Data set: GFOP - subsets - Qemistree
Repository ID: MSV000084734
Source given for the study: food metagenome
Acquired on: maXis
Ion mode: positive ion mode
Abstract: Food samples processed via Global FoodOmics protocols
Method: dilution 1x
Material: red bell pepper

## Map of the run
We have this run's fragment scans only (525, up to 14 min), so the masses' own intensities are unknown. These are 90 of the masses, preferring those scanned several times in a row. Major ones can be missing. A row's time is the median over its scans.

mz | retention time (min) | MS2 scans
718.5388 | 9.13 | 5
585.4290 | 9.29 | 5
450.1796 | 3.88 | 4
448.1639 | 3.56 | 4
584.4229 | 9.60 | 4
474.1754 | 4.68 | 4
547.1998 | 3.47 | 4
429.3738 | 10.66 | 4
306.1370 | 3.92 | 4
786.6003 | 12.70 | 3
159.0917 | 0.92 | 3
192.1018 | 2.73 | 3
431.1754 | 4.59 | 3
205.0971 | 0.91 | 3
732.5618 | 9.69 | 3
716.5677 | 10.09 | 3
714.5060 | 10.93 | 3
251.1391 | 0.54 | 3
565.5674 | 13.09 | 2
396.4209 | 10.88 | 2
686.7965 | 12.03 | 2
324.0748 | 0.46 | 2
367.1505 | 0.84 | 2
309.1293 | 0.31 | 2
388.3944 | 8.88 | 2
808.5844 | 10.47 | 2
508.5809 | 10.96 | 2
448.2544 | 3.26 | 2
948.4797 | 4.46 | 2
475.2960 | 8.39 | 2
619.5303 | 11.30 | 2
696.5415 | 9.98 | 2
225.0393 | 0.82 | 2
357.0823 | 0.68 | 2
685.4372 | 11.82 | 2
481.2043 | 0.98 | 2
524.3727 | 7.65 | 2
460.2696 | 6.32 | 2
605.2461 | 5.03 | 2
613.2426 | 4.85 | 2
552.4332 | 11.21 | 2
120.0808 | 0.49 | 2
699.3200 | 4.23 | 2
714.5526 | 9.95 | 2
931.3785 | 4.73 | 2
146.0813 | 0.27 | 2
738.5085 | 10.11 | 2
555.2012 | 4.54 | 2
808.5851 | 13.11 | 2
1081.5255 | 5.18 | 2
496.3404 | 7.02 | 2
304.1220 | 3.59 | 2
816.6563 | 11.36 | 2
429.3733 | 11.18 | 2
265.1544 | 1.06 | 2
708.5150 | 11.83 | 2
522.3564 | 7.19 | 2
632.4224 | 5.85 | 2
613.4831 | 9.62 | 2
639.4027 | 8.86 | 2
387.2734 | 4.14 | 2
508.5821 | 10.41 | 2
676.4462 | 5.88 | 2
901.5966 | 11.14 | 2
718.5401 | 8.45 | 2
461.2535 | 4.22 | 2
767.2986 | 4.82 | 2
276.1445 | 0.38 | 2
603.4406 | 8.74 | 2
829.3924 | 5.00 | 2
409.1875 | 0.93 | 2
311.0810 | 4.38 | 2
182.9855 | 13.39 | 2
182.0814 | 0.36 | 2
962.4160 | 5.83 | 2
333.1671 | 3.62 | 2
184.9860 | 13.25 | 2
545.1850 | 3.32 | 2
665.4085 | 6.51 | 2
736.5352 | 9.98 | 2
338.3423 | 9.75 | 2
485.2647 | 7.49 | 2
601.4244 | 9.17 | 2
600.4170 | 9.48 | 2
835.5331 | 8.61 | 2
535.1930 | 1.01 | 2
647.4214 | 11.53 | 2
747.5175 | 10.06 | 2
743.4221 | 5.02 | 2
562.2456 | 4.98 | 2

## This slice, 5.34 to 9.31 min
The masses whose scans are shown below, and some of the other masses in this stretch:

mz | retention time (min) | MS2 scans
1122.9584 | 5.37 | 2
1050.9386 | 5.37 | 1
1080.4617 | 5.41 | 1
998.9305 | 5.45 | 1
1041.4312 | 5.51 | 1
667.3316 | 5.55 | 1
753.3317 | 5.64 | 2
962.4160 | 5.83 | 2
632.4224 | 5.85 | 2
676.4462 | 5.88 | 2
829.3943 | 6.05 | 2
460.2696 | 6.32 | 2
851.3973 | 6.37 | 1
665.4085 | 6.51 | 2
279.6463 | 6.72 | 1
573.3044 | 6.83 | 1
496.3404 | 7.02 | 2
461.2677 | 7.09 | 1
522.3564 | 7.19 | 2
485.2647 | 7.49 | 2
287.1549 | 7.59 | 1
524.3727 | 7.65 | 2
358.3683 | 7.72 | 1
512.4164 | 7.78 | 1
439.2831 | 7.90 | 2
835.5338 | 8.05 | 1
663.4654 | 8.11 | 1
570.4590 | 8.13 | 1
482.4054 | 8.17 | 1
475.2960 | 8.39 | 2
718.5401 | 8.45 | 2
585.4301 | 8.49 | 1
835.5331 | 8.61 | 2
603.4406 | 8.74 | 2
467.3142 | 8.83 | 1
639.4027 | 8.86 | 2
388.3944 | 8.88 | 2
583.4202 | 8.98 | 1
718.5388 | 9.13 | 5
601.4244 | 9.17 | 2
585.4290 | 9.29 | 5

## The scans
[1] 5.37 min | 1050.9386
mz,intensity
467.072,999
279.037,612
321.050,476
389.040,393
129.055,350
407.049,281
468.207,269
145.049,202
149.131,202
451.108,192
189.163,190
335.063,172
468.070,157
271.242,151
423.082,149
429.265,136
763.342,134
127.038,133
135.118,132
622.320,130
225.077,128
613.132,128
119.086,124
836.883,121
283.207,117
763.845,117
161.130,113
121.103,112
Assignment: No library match. Formula: undetermined. By mass alone: 119.086 C9H11+.

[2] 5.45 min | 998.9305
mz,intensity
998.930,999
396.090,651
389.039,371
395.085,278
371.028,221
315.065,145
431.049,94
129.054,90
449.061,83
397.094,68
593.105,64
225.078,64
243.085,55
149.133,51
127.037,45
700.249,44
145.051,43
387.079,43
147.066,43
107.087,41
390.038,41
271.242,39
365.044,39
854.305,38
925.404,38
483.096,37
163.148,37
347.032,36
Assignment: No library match. Formula: undetermined. By mass alone: 163.148 C12H19+, 149.133 C11H17+, 145.051 C7H5N4+.

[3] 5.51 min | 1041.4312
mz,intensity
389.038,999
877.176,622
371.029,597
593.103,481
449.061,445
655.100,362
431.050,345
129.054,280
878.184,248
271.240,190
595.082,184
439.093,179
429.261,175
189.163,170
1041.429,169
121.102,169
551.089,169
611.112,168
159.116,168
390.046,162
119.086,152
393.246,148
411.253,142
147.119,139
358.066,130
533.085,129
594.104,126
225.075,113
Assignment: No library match. Formula: undetermined. By mass alone: 159.116 C12H15+, 121.102 C9H13+, 119.086 C9H11+.

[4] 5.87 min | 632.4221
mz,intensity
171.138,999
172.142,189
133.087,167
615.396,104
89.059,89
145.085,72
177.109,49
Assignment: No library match. Formula: undetermined. Neutral losses: NH3 to 615.396. By mass alone: 89.059 C4H9O2+.

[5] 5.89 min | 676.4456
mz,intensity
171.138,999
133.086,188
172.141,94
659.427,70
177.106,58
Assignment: Ion C31H66NO14+, likely [M+NH4]+ of C31H62O14; structure open. This scan alone may not settle the call. Estimated probability 0.91.
Peaks:
  133.086 = C6H13O3+
  171.138 = C10H19O2+
Candidates for C31H62O14 [M+NH4]+, with the chance of each:
  CCCCCCCC(=O)OCCOCCOCCOCCOCCOCCOCC(O)COCCOCCOCCOCCO (in silico) (0.10)
  CCCCCCCC(=O)OCCOCCOCCOCCOCCOCCOCCOCCOCCOCCOCC(O)CO (in silico) (0.04)
  CCCCCCCC(=O)OCCOCCOCCOCCOCCOCCOCCOCC(O)COCCOCCOCCO (in silico) (0.03)
  none of these (0.83)

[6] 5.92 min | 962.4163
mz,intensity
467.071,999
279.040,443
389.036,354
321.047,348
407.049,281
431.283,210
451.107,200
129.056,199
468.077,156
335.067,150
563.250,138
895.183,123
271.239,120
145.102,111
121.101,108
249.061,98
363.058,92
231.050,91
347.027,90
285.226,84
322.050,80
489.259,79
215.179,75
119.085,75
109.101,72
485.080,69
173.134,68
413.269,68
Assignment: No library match. Formula: undetermined. By mass alone: 145.102 C11H13+, 129.056 C6H9O3+, 121.101 C9H13+, 119.085 C9H11+, 109.101 C8H13+.

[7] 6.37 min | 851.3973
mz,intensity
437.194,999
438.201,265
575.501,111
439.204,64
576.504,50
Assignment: Best ion formula, uncertain: C48H60NaO12+. Estimated probability 0.64.
Peaks:
  437.194 = C24H30NaO6+
  438.201 = C24H31NaO6+•

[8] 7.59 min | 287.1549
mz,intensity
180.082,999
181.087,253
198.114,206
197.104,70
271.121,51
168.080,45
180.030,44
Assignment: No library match. Tentative formulas, best first: C20H19N2+, score 0.31.

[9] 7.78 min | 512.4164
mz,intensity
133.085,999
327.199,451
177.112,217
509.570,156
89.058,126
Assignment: Ion C26H58NO8+, likely [M+NH4]+ of C26H54O8; structure open. Estimated probability 0.78.
Peaks:
  133.085 = C6H13O3+
  177.112 = C8H17O4+
Candidates for C26H54O8 [M+NH4]+, with the chance of each:
  Dodecylheptaglycol, CCCCCCCCCCCCOCCOCCOCCOCCOCCOCCOCCO (0.43)
  CCCCCCOCCOCCOCCOCCOCCOCCOCCOCCCCCC (0.05)
  none of these (0.52)

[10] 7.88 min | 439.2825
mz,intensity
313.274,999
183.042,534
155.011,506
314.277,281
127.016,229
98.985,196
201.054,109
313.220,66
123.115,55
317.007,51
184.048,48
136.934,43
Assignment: [M+H]+ of C21H43O7P; a weak lead is CCCCCCCCCCCCCCCC(=O)OCC(O)COP(=O)(O)OCC or something close to it. Estimated probability 0.69. Class: Glycerophospholipids.
Peaks:
  98.985 = H4O4P+
  127.016 = C2H8O4P+
  155.011 = C3H8O5P+
  183.042 = C5H12O5P+
  313.274 = C19H37O3+

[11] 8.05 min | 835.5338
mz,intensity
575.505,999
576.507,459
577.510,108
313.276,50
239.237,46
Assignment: A weak lead: PI 34:2, C43H79O13P, [M+H]+. Estimated probability 0.64.
Peaks:
  239.237 = C16H31O+
  575.505 = C37H67O4+

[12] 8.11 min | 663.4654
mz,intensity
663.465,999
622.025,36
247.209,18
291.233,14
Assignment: Ion formula C33H68NaO11+; adduct and structure open. Another ion of the same compound would help confirm this.

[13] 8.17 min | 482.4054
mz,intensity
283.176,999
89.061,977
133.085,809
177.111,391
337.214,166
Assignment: Ion C25H56NO7+, likely [M+NH4]+ of C25H52O7; structure open. This scan alone may not settle the call. Estimated probability 0.84.
Peaks:
  283.176 = C12H27O7+
Candidates for C25H52O7 [M+NH4]+, with the chance of each:
  CCCCCCCCCCCCCOCCOCCOCCOCCOCCOCCO (0.22)
  CCCCCCCCCCCC(C)OCCOCCOCCOCCOCCOCCO (in silico) (0.06)
  none of these (0.72)

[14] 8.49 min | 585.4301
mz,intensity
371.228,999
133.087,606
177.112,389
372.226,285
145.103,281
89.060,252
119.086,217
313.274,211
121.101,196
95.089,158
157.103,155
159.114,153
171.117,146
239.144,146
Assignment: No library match. Formula: undetermined. By mass alone: 171.117 C13H15+, 133.087 C6H13O3+, 121.101 C9H13+, 119.086 C9H11+, 89.060 C4H9O2+.

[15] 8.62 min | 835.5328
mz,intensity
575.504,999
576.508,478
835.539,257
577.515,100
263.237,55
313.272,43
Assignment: A weak lead: PI 34:2, C43H79O13P, [M+H]+. Estimated probability 0.64.
Peaks:
  263.237 = C18H31O+
  575.504 = C37H67O4+
  835.539 = C43H80O13P+ (precursor)

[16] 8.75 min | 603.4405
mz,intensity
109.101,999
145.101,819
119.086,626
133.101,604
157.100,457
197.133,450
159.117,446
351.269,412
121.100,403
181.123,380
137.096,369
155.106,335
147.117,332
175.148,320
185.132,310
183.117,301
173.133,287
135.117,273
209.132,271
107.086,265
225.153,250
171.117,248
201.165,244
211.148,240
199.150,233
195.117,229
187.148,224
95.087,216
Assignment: Best ion formula, uncertain: C40H59O4+. Estimated probability 0.89.
Peaks:
  95.087 = C7H11+
  107.086 = C8H11+
  109.101 = C8H13+
  119.086 = C9H11+
  133.101 = C10H13+
  135.117 = C10H15+
  137.096 = C9H13O+
  145.101 = C11H13+
  147.117 = C11H15+
  155.106 = C9H15O2+
  157.100 = C12H13+
  159.117 = C12H15+
  171.117 = C13H15+
  173.133 = C13H17+
  175.148 = C13H19+
  181.123 = C11H17O2+
  183.117 = C14H15+
  185.132 = C14H17+
  187.148 = C14H19+
  195.117 = C15H15+
  197.133 = C15H17+
  201.165 = C15H21+
  209.132 = C16H17+
  211.148 = C16H19+
  351.269 = C25H35O+

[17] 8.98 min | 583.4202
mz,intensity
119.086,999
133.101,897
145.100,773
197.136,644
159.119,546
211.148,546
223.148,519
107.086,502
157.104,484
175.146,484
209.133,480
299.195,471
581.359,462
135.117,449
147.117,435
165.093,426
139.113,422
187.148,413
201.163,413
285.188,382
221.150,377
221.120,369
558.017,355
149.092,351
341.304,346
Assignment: Best ion formula, uncertain: C33H59O8+. Estimated probability 0.52.
Peaks:
  107.086 = C8H11+
  119.086 = C9H11+
  133.101 = C10H13+
  135.117 = C10H15+
  139.113 = C9H15O+
  147.117 = C11H15+
  187.148 = C14H19+
  201.163 = C15H21+
  209.133 = C16H17+
  211.148 = C16H19+
  223.148 = C17H19+
  341.304 = C21H41O3+

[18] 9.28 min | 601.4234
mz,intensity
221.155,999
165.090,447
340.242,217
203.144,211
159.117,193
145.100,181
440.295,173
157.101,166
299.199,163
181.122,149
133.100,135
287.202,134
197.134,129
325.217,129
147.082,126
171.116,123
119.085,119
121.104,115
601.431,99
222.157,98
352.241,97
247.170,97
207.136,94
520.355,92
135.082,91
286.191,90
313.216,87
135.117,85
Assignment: Best ion formula, uncertain: C40H57O4+. Estimated probability 0.79.
Peaks:
  119.085 = C9H11+
  135.117 = C10H15+
  157.101 = C12H13+
  159.117 = C12H15+
  171.116 = C13H15+
  181.122 = C11H17O2+
  203.144 = C14H19O+
  221.155 = C14H21O2+
  247.170 = C16H23O2+
  287.202 = C19H27O2+
  313.216 = C21H29O2+
  325.217 = C22H29O2+
  601.431 = C40H57O4+ (precursor)

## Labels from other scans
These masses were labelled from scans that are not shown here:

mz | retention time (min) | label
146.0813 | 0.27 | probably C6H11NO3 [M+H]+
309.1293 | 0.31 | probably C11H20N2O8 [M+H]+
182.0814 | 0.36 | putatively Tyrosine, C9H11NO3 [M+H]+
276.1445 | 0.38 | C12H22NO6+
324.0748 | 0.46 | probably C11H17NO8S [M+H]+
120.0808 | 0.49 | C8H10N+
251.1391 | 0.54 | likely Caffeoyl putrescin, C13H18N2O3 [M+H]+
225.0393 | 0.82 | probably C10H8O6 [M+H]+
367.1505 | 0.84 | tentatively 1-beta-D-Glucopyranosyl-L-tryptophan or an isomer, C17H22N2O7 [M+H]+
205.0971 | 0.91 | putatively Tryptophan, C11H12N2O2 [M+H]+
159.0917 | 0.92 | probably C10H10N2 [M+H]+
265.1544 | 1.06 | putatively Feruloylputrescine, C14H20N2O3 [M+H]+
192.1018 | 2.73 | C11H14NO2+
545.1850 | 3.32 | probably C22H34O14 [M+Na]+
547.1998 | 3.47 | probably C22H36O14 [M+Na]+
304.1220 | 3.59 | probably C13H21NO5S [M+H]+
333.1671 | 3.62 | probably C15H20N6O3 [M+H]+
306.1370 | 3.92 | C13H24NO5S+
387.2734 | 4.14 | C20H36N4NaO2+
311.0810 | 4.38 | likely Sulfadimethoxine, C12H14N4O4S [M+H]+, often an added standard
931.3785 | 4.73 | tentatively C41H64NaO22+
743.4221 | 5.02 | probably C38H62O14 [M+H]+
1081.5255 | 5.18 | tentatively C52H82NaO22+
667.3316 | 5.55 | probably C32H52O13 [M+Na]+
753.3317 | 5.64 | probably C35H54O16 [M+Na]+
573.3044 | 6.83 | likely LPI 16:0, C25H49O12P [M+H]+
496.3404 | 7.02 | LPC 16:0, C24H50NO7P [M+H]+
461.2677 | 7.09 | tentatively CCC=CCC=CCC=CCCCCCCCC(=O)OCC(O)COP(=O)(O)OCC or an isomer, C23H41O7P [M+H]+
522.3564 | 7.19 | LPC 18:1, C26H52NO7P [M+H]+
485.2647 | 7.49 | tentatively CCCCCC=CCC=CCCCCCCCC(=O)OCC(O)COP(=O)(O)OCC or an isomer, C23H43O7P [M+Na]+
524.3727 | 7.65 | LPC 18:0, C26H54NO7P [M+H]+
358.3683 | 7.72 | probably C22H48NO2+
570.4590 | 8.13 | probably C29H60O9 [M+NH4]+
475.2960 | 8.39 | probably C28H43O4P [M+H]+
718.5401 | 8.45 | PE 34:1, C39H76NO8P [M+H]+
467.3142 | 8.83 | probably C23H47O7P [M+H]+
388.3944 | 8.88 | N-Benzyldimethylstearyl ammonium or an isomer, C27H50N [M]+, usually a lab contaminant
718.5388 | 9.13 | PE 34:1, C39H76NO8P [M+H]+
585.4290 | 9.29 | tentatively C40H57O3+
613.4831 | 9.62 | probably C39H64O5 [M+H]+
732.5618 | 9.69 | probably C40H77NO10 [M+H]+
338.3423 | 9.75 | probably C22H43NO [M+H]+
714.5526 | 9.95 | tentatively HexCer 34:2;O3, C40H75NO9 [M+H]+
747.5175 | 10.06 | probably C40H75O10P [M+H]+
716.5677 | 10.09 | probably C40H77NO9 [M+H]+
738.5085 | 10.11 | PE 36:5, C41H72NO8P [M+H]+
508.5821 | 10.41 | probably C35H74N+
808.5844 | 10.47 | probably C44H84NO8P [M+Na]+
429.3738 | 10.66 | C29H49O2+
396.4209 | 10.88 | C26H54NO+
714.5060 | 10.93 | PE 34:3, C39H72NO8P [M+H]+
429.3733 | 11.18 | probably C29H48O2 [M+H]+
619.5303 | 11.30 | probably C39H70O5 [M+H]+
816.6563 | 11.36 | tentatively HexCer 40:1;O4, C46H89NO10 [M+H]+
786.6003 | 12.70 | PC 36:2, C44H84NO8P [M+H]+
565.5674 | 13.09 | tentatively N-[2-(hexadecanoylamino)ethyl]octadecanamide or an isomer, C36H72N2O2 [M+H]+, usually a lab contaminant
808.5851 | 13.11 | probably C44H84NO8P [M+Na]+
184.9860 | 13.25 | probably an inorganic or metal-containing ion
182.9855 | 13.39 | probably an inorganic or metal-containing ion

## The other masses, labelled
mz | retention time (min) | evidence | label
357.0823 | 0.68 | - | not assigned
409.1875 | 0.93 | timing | probably [2M+H]+ of the molecule that gives 205.0971 (putatively Tryptophan)
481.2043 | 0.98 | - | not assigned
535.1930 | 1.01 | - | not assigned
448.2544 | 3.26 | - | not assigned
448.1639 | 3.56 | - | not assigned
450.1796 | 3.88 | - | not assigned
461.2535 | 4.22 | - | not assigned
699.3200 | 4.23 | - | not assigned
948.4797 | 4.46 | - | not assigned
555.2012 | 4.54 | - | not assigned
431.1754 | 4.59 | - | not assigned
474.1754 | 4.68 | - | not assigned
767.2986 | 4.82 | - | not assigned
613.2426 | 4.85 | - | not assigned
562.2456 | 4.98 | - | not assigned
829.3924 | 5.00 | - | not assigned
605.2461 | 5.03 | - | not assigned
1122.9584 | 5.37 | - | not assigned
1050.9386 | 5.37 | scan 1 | not assigned
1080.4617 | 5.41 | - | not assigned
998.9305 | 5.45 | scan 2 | not assigned
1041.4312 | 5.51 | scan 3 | not assigned
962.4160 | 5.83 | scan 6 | not assigned
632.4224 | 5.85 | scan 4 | not assigned
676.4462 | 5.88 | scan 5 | probably C31H62O14 [M+NH4]+
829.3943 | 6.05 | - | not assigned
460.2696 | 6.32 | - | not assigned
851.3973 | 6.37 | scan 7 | tentatively C48H60NaO12+
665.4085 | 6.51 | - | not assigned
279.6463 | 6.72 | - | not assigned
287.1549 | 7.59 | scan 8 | not assigned
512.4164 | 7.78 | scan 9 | probably C26H54O8 [M+NH4]+
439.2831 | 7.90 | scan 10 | tentatively CCCCCCCCCCCCCCCC(=O)OCC(O)COP(=O)(O)OCC or an isomer, C21H43O7P [M+H]+
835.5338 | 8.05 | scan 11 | tentatively PI 34:2, C43H79O13P [M+H]+
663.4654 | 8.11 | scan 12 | probably C33H68NaO11+
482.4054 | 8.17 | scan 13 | probably C25H52O7 [M+NH4]+
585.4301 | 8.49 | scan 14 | not assigned
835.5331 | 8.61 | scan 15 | tentatively PI 34:2, C43H79O13P [M+H]+
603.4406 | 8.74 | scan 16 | tentatively C40H59O4+
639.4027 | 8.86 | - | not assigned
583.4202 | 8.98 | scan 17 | tentatively C33H59O8+
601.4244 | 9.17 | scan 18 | tentatively C40H57O4+
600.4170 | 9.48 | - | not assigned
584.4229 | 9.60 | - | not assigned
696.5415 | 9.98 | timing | probably [M+H-H2O]+ of the molecule that gives 714.5526 (tentatively HexCer 34:2;O3)
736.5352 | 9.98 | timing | probably [M+Na]+ of the molecule that gives 714.5526 (tentatively HexCer 34:2;O3)
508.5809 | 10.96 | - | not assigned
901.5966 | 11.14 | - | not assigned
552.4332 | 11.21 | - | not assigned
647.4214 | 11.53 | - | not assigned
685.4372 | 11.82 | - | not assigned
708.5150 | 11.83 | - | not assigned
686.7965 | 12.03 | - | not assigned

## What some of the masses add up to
- At 0.91 min, 2 masses probably come from one molecule, putatively Tryptophan (C11H12N2O2): 205.0971 [M+H]+ and 409.1875 [2M+H]+.
- At 9.95 min, 3 masses probably come from one molecule, tentatively HexCer 34:2;O3 (C40H75NO9): 714.5526 [M+H]+, 736.5352 [M+Na]+ and 696.5415 [M+H-H2O]+.